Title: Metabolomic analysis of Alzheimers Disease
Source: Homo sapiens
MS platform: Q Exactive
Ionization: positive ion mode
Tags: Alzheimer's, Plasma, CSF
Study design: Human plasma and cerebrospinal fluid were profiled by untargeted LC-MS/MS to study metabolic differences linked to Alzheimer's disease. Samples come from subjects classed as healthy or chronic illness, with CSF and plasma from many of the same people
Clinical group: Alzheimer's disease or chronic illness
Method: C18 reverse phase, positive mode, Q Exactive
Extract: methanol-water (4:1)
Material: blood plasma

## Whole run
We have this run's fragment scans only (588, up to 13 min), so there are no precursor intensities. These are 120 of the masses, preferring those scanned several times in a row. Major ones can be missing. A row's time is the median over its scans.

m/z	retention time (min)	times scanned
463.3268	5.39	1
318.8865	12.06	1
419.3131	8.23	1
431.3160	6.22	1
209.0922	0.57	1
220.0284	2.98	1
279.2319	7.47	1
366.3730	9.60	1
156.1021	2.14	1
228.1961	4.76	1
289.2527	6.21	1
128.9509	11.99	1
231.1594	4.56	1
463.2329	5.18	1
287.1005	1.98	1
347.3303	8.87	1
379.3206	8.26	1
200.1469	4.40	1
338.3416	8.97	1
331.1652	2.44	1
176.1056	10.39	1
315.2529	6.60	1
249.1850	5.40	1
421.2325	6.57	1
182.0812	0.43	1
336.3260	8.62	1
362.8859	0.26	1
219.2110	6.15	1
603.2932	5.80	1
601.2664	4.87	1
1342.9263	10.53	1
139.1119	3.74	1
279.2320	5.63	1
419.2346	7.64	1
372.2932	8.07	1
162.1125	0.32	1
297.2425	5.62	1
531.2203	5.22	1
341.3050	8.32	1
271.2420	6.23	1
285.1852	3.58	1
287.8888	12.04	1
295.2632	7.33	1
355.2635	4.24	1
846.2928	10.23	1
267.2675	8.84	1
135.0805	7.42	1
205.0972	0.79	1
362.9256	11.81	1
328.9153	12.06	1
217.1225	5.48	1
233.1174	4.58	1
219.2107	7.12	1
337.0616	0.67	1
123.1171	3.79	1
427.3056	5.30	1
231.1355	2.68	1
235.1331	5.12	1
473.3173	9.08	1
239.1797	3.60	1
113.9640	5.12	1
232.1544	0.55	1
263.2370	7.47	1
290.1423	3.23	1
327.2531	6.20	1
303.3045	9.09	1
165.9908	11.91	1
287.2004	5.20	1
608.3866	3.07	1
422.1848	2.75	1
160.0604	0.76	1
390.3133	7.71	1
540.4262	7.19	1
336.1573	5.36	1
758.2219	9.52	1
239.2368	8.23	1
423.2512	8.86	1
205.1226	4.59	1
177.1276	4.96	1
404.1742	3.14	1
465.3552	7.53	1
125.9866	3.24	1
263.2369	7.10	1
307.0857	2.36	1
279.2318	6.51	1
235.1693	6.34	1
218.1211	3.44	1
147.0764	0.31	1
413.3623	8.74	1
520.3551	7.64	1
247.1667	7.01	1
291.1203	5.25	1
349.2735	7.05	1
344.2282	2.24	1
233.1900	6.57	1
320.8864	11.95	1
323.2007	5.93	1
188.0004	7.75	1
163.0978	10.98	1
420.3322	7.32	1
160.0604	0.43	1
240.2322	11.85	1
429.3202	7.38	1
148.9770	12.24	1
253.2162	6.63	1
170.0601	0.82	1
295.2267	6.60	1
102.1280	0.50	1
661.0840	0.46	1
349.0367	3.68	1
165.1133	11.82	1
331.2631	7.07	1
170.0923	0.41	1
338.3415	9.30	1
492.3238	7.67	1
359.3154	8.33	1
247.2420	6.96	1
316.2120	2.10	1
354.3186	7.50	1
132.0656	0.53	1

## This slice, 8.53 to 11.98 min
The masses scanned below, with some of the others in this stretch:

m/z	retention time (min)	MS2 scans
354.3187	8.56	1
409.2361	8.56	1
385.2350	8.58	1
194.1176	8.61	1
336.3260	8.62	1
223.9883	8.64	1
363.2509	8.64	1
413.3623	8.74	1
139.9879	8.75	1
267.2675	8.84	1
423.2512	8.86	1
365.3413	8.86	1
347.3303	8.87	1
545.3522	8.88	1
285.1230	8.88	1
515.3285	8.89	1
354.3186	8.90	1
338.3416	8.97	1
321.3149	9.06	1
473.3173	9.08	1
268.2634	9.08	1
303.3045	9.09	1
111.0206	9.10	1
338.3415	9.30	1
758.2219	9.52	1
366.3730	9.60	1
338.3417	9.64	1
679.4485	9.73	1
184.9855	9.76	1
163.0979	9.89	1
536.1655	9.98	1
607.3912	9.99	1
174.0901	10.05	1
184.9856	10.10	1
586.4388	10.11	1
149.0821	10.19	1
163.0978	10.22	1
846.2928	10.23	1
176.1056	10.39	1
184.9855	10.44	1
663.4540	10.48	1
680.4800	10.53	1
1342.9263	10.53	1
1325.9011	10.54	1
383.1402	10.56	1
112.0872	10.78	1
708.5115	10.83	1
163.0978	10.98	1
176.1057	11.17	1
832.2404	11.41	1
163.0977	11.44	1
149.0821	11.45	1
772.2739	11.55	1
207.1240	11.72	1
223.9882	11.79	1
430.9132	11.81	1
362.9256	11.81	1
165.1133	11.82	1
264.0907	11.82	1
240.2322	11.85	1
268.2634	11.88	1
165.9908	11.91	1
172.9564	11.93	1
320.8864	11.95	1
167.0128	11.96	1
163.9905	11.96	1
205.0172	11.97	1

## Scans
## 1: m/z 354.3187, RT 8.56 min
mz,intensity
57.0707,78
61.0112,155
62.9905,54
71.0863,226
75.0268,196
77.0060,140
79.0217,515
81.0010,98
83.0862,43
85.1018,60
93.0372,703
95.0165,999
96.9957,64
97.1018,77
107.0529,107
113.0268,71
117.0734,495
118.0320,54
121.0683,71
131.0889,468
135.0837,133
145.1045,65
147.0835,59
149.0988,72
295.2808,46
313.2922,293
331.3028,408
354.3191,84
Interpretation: Low-mass fragments fit 97.1018 C7H13+, 85.1018 C6H13+, 71.0863 C5H11+. No confident formula. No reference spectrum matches.

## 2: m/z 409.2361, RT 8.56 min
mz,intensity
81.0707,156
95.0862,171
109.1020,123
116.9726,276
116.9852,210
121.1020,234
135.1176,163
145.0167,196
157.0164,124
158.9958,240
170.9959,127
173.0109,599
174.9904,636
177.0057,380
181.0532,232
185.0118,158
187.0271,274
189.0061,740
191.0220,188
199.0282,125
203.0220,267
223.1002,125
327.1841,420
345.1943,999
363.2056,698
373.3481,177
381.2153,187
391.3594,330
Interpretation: Likely calcium adduct ion: CaC18H38N2O4Na+. (p = 0.69)

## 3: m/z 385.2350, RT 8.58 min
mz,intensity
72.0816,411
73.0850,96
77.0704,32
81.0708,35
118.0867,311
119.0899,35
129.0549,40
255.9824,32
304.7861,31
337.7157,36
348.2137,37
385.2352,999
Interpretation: Tentative composition C22H34NaO4+.

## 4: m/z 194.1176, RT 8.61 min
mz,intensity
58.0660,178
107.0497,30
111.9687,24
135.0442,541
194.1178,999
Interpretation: [M]+ of C11H16NO2; best candidate, uncertain: (4-carboxyphenyl)methyl-trimethylazanium, C[N+](C)(C)Cc1ccc(C(=O)O)cc1. (p = 0.58).
Fragment ions: 58.0660: C3H8N+; 107.0497: C7H7O+; 135.0442: C8H7O2+; 194.1178: C11H16NO2+ (precursor)
Structure candidates for C11H16NO2 [M]+, most likely first: (4-carboxyphenyl)methyl-trimethylazanium, C[N+](C)(C)Cc1ccc(C(=O)O)cc1: 0.58; (3-carboxyphenyl)methyl-trimethylazanium, C[N+](C)(C)Cc1cccc(C(=O)O)c1: 0.06; something else: 0.36

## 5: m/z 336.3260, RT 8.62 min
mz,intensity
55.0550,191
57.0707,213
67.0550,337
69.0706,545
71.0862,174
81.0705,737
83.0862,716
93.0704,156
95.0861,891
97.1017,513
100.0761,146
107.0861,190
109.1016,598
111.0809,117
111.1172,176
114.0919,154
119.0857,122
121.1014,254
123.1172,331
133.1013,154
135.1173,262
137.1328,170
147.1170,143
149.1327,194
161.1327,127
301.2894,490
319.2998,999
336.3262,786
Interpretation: C22H42NO+; most likely C22H41NO as [M+H]+. No structure assigned. (p = 0.93).
Fragment ions: 55.0550: C4H7+; 57.0707: C4H9+; 67.0550: C5H7+; 69.0706: C5H9+; 71.0862: C5H11+; 81.0705: C6H9+; 83.0862: C6H11+; 93.0704: C7H9+; 95.0861: C7H11+; 97.1017: C7H13+; 100.0761: C5H10NO+; 107.0861: C8H11+; 109.1016: C8H13+; 111.0809: C7H11O+; 111.1172: C8H15+; 114.0919: C6H12NO+; 119.0857: C9H11+; 121.1014: C9H13+; 123.1172: C9H15+; 133.1013: C10H13+; 135.1173: C10H15+; 137.1328: C10H17+; 147.1170: C11H15+; 149.1327: C11H17+; 161.1327: C12H17+; 301.2894: C22H37+; 319.2998: C22H39O+; 336.3262: C22H42NO+ (precursor)

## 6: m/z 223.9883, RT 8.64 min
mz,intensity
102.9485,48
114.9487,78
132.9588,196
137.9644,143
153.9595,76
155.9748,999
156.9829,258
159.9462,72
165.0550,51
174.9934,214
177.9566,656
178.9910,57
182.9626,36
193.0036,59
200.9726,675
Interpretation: Likely inorganic or metal-containing ion. (p = 0.80)

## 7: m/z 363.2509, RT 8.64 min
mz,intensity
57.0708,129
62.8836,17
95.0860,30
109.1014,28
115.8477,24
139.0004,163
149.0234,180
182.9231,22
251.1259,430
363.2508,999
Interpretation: [M+Na]+ of C20H36O4; best candidate, uncertain: Bis(2-ethylhexyl), CCCCC(CC)COC(=O)C=CC(=O)OCC(CC)CCCC. (p = 0.68).
Fragment ions: 57.0708: C4H9+; 95.0860: C7H11+; 109.1014: C8H13+; 139.0004: C4H4NaO4+; 251.1259: C12H20NaO4+; 363.2508: C20H36NaO4+ (precursor)
Structure candidates for C20H36O4 [M+Na]+, most likely first: Bis(2-ethylhexyl), CCCCC(CC)COC(=O)C=CC(=O)OCC(CC)CCCC: 0.68; 2-Butenedioic acid (2Z)-, dioctyl ester, CCCCCCCCOC(=O)C=CC(=O)OCCCCCCCC: 0.11; bis(6-methylheptyl) (Z)-but-2-enedioate, CC(C)CCCCCOC(=O)C=CC(=O)OCCCCCC(C)C: 0.08; something else: 0.13

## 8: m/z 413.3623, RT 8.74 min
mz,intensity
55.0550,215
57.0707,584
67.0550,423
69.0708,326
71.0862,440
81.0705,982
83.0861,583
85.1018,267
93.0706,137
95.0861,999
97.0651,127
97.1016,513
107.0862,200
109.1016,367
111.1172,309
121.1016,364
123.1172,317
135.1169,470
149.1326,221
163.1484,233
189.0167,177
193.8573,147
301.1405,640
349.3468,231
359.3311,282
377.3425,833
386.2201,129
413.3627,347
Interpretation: C25H49O4+; most likely C25H48O4 as [M+H]+. No structure assigned. (p = 0.97). Class: Fatty Acyls.
Fragment ions: 55.0550: C4H7+; 57.0707: C4H9+; 67.0550: C5H7+; 69.0708: C5H9+; 71.0862: C5H11+; 81.0705: C6H9+; 83.0861: C6H11+; 85.1018: C6H13+; 93.0706: C7H9+; 95.0861: C7H11+; 97.0651: C6H9O+; 97.1016: C7H13+; 107.0862: C8H11+; 109.1016: C8H13+; 111.1172: C8H15+; 121.1016: C9H13+; 123.1172: C9H15+; 135.1169: C10H15+; 149.1326: C11H17+; 163.1484: C12H19+; 349.3468: C24H45O+; 359.3311: C25H43O+; 377.3425: C25H45O2+; 413.3627: C25H49O4+ (precursor)
Structure candidates for C25H48O4 [M+H]+, most likely first: Pentacosanedioic acid, O=C(O)CCCCCCCCCCCCCCCCCCCCCCCC(=O)O: 0.44; 2,2,4-tri(propan-2-yl)hexadecanedioic acid, CC(C)C(CCCCCCCCCCCC(=O)O)CC(C(=O)O)(C(C)C)C(C)C: 0.03; something else: 0.53

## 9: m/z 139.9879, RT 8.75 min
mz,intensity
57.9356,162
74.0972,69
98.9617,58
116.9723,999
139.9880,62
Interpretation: Likely inorganic or metal-containing ion. (p = 0.80)

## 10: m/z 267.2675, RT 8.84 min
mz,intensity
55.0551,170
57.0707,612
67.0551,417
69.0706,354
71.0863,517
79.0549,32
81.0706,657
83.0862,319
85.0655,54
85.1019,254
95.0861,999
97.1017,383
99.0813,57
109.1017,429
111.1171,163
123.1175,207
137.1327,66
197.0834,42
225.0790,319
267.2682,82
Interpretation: Composition C18H35O+; not identified further. (p = 1.00).
Fragment ions: 55.0551: C4H7+; 57.0707: C4H9+; 67.0551: C5H7+; 69.0706: C5H9+; 71.0863: C5H11+; 81.0706: C6H9+; 83.0862: C6H11+; 85.0655: C5H9O+; 85.1019: C6H13+; 95.0861: C7H11+; 97.1017: C7H13+; 99.0813: C6H11O+; 109.1017: C8H13+; 111.1171: C8H15+; 123.1175: C9H15+; 137.1327: C10H17+; 267.2682: C18H35O+ (precursor)

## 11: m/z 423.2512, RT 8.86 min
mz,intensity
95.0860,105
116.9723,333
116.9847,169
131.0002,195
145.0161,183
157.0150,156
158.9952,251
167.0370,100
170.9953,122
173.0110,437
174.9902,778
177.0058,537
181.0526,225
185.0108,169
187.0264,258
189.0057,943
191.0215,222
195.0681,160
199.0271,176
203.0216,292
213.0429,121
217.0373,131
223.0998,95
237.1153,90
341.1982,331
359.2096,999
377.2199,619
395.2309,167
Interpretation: Low-mass fragments fit 95.0860 C7H11+. No confident formula. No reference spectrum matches.

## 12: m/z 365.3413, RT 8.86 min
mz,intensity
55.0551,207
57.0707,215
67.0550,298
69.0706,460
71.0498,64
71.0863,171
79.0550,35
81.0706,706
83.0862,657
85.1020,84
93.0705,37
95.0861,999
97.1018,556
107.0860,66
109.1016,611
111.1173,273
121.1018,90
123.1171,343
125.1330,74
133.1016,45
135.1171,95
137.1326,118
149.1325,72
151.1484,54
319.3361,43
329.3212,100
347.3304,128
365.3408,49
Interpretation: Composition C24H45O2+; not identified further. (p = 0.99).
Fragment ions: 55.0551: C4H7+; 57.0707: C4H9+; 67.0550: C5H7+; 69.0706: C5H9+; 71.0498: C4H7O+; 71.0863: C5H11+; 81.0706: C6H9+; 83.0862: C6H11+; 85.1020: C6H13+; 95.0861: C7H11+; 97.1018: C7H13+; 107.0860: C8H11+; 109.1016: C8H13+; 111.1173: C8H15+; 121.1018: C9H13+; 123.1171: C9H15+; 125.1330: C9H17+; 133.1016: C10H13+; 135.1171: C10H15+; 137.1326: C10H17+; 149.1325: C11H17+; 151.1484: C11H19+; 319.3361: C23H43+; 329.3212: C24H41+; 365.3408: C24H45O2+ (precursor)

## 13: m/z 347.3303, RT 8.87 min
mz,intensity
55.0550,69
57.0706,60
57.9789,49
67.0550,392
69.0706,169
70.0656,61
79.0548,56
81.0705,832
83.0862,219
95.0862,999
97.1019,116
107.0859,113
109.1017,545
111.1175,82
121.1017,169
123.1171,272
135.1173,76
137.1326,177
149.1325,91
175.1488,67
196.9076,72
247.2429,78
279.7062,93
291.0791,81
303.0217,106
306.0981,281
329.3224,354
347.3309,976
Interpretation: Composition C24H43O+; not identified further. (p = 0.99).
Fragment ions: 55.0550: C4H7+; 57.0706: C4H9+; 67.0550: C5H7+; 69.0706: C5H9+; 79.0548: C6H7+; 81.0705: C6H9+; 83.0862: C6H11+; 95.0862: C7H11+; 97.1019: C7H13+; 107.0859: C8H11+; 109.1017: C8H13+; 111.1175: C8H15+; 121.1017: C9H13+; 123.1171: C9H15+; 135.1173: C10H15+; 137.1326: C10H17+; 149.1325: C11H17+; 175.1488: C13H19+; 247.2429: C18H31+; 329.3224: C24H41+; 347.3309: C24H43O+ (precursor)

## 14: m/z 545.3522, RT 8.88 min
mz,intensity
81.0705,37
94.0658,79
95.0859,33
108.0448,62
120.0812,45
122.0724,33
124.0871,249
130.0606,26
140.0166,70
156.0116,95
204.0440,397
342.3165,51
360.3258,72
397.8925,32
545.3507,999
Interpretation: Low-mass fragments fit 124.0871 C6H10N3+, 120.0812 C8H10N+, 108.0448 C6H6NO+, 95.0859 C7H11+, 94.0658 C6H8N+, 81.0705 C6H9+. No confident formula. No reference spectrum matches.

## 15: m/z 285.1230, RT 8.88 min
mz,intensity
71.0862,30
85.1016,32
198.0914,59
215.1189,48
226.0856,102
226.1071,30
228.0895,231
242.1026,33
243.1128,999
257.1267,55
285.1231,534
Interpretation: C16H17N2O3+; most likely C16H16N2O3 as [M+H]+. No structure assigned. (p = 0.76).
Fragment ions: 198.0914: C13H12NO+; 215.1189: C13H15N2O+; 228.0895: C13H12N2O2+•; 243.1128: C14H15N2O2+; 285.1231: C16H17N2O3+ (precursor)

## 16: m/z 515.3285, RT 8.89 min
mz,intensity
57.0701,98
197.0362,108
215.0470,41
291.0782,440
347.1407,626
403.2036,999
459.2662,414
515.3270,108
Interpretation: C31H48O4P+; most likely C31H47O4P as [M+H]+. No structure assigned. (p = 0.83).
Fragment ions: 57.0701: C4H9+; 197.0362: C9H10O3P+; 215.0470: C9H12O4P+; 291.0782: C15H16O4P+; 347.1407: C19H24O4P+; 403.2036: C23H32O4P+; 459.2662: C27H40O4P+; 515.3270: C31H48O4P+ (precursor)

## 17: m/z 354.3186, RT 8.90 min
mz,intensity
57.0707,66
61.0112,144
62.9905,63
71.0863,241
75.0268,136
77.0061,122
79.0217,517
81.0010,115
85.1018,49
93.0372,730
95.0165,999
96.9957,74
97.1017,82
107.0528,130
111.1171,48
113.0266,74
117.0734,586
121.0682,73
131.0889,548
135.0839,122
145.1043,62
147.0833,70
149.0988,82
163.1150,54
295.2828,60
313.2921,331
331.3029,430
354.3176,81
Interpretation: Low-mass fragments fit 97.1017 C7H13+, 71.0863 C5H11+. No confident formula. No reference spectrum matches.

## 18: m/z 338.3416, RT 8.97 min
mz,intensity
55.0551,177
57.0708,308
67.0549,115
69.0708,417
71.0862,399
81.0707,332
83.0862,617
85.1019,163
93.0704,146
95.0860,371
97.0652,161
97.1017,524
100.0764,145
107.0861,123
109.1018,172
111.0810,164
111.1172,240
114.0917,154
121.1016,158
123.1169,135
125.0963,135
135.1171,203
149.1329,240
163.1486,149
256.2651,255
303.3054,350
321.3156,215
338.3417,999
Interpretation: [M+H]+ of FA 22:1 amide, C22H43NO; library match, given at the level the spectrum supports.
Fragment ions: 55.0551: C4H7+; 57.0708: C4H9+; 67.0549: C5H7+; 69.0708: C5H9+; 71.0862: C5H11+; 81.0707: C6H9+; 83.0862: C6H11+; 85.1019: C6H13+; 93.0704: C7H9+; 95.0860: C7H11+; 97.0652: C6H9O+; 97.1017: C7H13+; 100.0764: C5H10NO+; 107.0861: C8H11+; 109.1018: C8H13+; 111.0810: C7H11O+; 111.1172: C8H15+; 114.0917: C6H12NO+; 121.1016: C9H13+; 123.1169: C9H15+; 125.0963: C8H13O+; 135.1171: C10H15+; 149.1329: C11H17+; 163.1486: C12H19+; 303.3054: C22H39+; 321.3156: C22H41O+; 338.3417: C22H44NO+ (precursor)

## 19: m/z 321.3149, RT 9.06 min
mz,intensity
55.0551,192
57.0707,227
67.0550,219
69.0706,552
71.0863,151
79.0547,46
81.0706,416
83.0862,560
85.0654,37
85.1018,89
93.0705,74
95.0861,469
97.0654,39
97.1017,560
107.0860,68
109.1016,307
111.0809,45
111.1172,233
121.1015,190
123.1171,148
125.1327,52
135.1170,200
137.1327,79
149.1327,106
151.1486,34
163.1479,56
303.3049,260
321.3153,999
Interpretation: Composition C22H41O+; not identified further. (p = 1.00). Class: Fatty Acyls.
Fragment ions: 55.0551: C4H7+; 57.0707: C4H9+; 67.0550: C5H7+; 69.0706: C5H9+; 71.0863: C5H11+; 79.0547: C6H7+; 81.0706: C6H9+; 83.0862: C6H11+; 85.0654: C5H9O+; 85.1018: C6H13+; 93.0705: C7H9+; 95.0861: C7H11+; 97.0654: C6H9O+; 97.1017: C7H13+; 107.0860: C8H11+; 109.1016: C8H13+; 111.0809: C7H11O+; 111.1172: C8H15+; 121.1015: C9H13+; 123.1171: C9H15+; 125.1327: C9H17+; 135.1170: C10H15+; 137.1327: C10H17+; 149.1327: C11H17+; 151.1486: C11H19+; 163.1479: C12H19+; 303.3049: C22H39+; 321.3153: C22H41O+ (precursor)

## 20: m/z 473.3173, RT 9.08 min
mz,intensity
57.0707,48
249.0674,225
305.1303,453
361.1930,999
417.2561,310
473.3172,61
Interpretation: C29H46O3P+; most likely C29H45O3P as [M+H]+. No structure assigned. (p = 0.92). Class: Benzene and substituted derivatives.
Fragment ions: 57.0707: C4H9+; 305.1303: C17H22O3P+; 361.1930: C21H30O3P+; 417.2561: C25H38O3P+; 473.3172: C29H46O3P+ (precursor)
Structure candidates for C29H45O3P [M+H]+, most likely first: CC(C)(C)c1ccc(OP(C)(=O)Oc2ccc(C(C)(C)C)cc2C(C)(C)C)c(C(C)(C)C)c1: 0.25; bis(2,4-ditert-butylphenyl) methyl phosphite, COP(Oc1ccc(C(C)(C)C)cc1C(C)(C)C)Oc1ccc(C(C)(C)C)cc1C(C)(C)C: 0.14; Cc1cc(C(C)(C)C)c(OP(O)Oc2ccc(C(C)(C)C)cc2C(C)(C)C)c(C(C)(C)C)c1: 0.11; something else: 0.50

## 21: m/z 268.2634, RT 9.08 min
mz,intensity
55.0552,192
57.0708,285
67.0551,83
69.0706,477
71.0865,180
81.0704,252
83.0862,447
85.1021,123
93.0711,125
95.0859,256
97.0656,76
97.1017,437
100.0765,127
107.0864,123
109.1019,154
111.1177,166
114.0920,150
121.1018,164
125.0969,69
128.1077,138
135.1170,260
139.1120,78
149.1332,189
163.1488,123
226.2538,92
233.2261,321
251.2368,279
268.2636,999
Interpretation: Composition C17H34NO+; not identified further. (p = 1.00). Class: Fatty Acyls.
Fragment ions: 55.0552: C4H7+; 57.0708: C4H9+; 67.0551: C5H7+; 69.0706: C5H9+; 71.0865: C5H11+; 81.0704: C6H9+; 83.0862: C6H11+; 85.1021: C6H13+; 93.0711: C7H9+; 95.0859: C7H11+; 97.0656: C6H9O+; 97.1017: C7H13+; 100.0765: C5H10NO+; 107.0864: C8H11+; 109.1019: C8H13+; 111.1177: C8H15+; 114.0920: C6H12NO+; 121.1018: C9H13+; 125.0969: C8H13O+; 128.1077: C7H14NO+; 135.1170: C10H15+; 139.1120: C9H15O+; 226.2538: C15H32N+; 268.2636: C17H34NO+ (precursor)

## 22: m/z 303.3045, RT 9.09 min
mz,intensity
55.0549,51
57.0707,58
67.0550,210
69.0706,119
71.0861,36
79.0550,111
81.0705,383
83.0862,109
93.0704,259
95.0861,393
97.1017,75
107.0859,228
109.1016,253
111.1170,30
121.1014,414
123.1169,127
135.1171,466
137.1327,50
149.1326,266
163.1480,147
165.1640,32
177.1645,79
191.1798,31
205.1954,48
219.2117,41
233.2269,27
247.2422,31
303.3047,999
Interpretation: Composition C22H39+; not identified further. (p = 0.98).
Fragment ions: 55.0549: C4H7+; 57.0707: C4H9+; 67.0550: C5H7+; 69.0706: C5H9+; 71.0861: C5H11+; 79.0550: C6H7+; 81.0705: C6H9+; 83.0862: C6H11+; 93.0704: C7H9+; 95.0861: C7H11+; 97.1017: C7H13+; 107.0859: C8H11+; 109.1016: C8H13+; 111.1170: C8H15+; 121.1014: C9H13+; 123.1169: C9H15+; 135.1171: C10H15+; 137.1327: C10H17+; 149.1326: C11H17+; 163.1480: C12H19+; 165.1640: C12H21+; 177.1645: C13H21+; 191.1798: C14H23+; 205.1954: C15H25+; 219.2117: C16H27+; 233.2269: C17H29+; 247.2422: C18H31+; 303.3047: C22H39+ (precursor)
Structure candidates for C22H40O [M+H-H2O]+, most likely first: 2-ethyl-3-[(2Z,5Z)-octadeca-2,5-dienyl]oxirane, CCCCCCCCCCCCC=CCC=CCC1OC1CC: 0.05; CCC=CCC=CCC=CC(O)CCCCCCCCCCC (in silico): 0.03; 2-dodecyl-3-[(2Z,5Z)-octa-2,5-dienyl]oxirane, CCC=CCC=CCC1OC1CCCCCCCCCCCC: 0.03; something else: 0.89

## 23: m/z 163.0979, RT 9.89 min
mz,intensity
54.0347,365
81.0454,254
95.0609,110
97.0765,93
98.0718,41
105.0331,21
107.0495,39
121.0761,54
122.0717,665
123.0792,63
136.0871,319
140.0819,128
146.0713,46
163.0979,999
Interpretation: Composition C8H11N4+; not identified further. (p = 1.00).
Fragment ions: 54.0347: C3H4N+; 81.0454: C4H5N2+; 95.0609: C5H7N2+; 97.0765: C5H9N2+; 98.0718: C4H8N3+; 121.0761: C7H9N2+; 122.0717: C6H8N3+; 136.0871: C7H10N3+; 146.0713: C8H8N3+; 163.0979: C8H11N4+ (precursor)

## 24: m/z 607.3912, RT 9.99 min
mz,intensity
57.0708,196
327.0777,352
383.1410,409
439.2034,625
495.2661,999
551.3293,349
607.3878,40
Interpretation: C38H56O4P+; most likely C38H55O4P as [M+H]+. No structure assigned. (p = 0.97).
Fragment ions: 57.0708: C4H9+; 383.1410: C22H24O4P+; 439.2034: C26H32O4P+; 495.2661: C30H40O4P+; 551.3293: C34H48O4P+; 607.3878: C38H56O4P+ (precursor)
Structure candidates for C38H55O4P [M+H]+, most likely first: CC(C)(C)c1ccc(OP(=O)(Oc2ccc(C(C)(C)C)cc2C(C)(C)C)Oc2ccc(C(C)(C)C)cc2C(C)(C)C)cc1 (in silico): 0.15; (2-tert-butylphenyl) bis(2,4-ditert-butylphenyl) phosphate, CC(C)(C)c1ccc(OP(=O)(Oc2ccccc2C(C)(C)C)Oc2ccc(C(C)(C)C)cc2C(C)(C)C)c(C(C)(C)C)c1: 0.14; something else: 0.71

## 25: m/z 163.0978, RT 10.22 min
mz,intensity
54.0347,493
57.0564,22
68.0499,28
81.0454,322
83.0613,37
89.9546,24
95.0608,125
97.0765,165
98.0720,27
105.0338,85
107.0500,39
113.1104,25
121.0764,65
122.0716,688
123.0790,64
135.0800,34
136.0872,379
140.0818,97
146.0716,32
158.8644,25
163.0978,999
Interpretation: Composition C8H11N4+; not identified further. (p = 1.00).
Fragment ions: 54.0347: C3H4N+; 68.0499: C4H6N+; 81.0454: C4H5N2+; 83.0613: C4H7N2+; 95.0608: C5H7N2+; 97.0765: C5H9N2+; 121.0764: C7H9N2+; 122.0716: C6H8N3+; 136.0872: C7H10N3+; 146.0716: C8H8N3+; 163.0978: C8H11N4+ (precursor)

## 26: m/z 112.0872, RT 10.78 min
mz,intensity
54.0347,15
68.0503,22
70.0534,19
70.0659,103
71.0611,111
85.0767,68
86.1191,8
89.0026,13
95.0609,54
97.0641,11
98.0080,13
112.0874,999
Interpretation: Composition C5H10N3+; not identified further. (p = 1.00).
Fragment ions: 54.0347: C3H4N+; 68.0503: C4H6N+; 70.0659: C4H8N+; 71.0611: C3H7N2+; 85.0767: C4H9N2+; 95.0609: C5H7N2+; 112.0874: C5H10N3+ (precursor)

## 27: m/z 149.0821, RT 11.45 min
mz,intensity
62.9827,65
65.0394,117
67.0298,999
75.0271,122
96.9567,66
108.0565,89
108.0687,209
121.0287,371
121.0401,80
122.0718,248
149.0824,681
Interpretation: Composition C7H9N4+; not identified further. (p = 0.98).
Fragment ions: 65.0394: C5H5+; 67.0298: C3H3N2+; 108.0565: C5H6N3+; 108.0687: C6H8N2+•; 122.0718: C6H8N3+; 149.0824: C7H9N4+ (precursor)
Structure candidates for C7H8N4 [M+H]+, most likely first: (2,6-dimethylpyrimidin-4-yl)cyanamide, Cc1cc(NC#N)nc(C)n1: 0.40; 5,7-dimethyl-[1,2,4]triazolo[1,5-a]pyrimidine, Cc1cc(C)n2ncnc2n1: 0.08; (4,6-Dimethylpyrimidin-2-yl)cyanamide, Cc1cc(C)nc(NC#N)n1: 0.06; something else: 0.46

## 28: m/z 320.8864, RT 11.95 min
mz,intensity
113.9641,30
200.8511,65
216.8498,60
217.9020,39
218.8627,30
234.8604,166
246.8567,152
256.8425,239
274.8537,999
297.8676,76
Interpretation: Likely inorganic or metal-containing ion. (p = 0.80)

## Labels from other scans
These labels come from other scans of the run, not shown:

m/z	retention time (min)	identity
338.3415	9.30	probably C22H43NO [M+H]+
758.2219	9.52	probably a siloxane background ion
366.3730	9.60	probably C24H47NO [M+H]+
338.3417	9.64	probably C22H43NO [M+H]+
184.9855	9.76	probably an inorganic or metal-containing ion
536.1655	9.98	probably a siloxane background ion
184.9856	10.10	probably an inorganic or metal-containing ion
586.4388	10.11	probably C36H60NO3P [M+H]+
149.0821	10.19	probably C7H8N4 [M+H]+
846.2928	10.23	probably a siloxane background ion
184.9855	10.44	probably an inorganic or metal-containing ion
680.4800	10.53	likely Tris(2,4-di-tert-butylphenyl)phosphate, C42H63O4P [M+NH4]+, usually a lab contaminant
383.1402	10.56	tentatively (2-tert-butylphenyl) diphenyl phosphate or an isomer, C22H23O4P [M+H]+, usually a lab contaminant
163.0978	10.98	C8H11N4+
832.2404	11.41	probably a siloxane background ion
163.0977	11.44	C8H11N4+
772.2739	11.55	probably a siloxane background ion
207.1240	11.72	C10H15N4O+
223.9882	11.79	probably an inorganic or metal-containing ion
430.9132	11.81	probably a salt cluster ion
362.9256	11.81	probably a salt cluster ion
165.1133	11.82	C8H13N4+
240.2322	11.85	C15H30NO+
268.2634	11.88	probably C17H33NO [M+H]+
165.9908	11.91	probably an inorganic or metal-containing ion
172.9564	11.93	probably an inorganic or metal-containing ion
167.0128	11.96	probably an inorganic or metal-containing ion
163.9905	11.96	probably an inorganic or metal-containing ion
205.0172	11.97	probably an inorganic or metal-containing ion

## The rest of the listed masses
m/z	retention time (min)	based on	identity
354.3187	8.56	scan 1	unknown
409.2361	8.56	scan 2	probably a calcium adduct ion
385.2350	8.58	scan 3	tentatively C22H34NaO4+
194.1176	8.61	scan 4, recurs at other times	tentatively (4-carboxyphenyl)methyl-trimethylazanium, C11H16NO2 [M]+, usually a lab contaminant (perhaps background, or a peak's tail)
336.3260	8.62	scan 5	probably C22H41NO [M+H]+
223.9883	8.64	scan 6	probably an inorganic or metal-containing ion
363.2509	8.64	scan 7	tentatively Bis(2-ethylhexyl), C20H36O4 [M+Na]+, usually a lab contaminant
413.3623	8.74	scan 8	probably C25H48O4 [M+H]+
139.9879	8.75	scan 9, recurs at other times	probably an inorganic or metal-containing ion (perhaps background, or a peak's tail)
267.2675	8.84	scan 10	C18H35O+
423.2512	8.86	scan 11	unknown
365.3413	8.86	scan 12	C24H45O2+
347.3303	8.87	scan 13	C24H43O+
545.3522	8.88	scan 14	unknown
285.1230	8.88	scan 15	probably C16H16N2O3 [M+H]+
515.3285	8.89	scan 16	probably C31H47O4P [M+H]+
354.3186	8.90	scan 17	unknown
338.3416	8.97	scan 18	putatively FA 22:1 amide, C22H43NO [M+H]+, usually a lab contaminant
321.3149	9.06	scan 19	C22H41O+
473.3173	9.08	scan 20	probably C29H45O3P [M+H]+
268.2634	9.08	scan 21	C17H34NO+
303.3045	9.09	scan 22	C22H39+
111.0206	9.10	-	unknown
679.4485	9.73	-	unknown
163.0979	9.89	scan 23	C8H11N4+
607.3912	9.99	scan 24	probably C38H55O4P [M+H]+
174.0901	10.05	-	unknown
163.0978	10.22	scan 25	C8H11N4+
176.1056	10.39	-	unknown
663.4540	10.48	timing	probably [M+H]+ of the molecule that gives 680.4800 (likely Tris(2,4-di-tert-butylphenyl)phosphate), usually a lab contaminant
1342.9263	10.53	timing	probably [2M+NH4]+ of the molecule that gives 680.4800 (likely Tris(2,4-di-tert-butylphenyl)phosphate), usually a lab contaminant
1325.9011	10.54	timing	probably [2M+H]+ of the molecule that gives 680.4800 (likely Tris(2,4-di-tert-butylphenyl)phosphate), usually a lab contaminant
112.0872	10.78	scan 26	C5H10N3+
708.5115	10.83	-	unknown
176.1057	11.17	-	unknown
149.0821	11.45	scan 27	C7H9N4+
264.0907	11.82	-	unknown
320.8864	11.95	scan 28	probably an inorganic or metal-containing ion

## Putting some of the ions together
- At 10.53 min, 4 masses probably come from one molecule, likely Tris(2,4-di-tert-butylphenyl)phosphate (C42H63O4P), usually a lab contaminant: 680.4800 [M+NH4]+, 663.4540 [M+H]+, 1325.9011 [2M+H]+ and 1342.9263 [2M+NH4]+.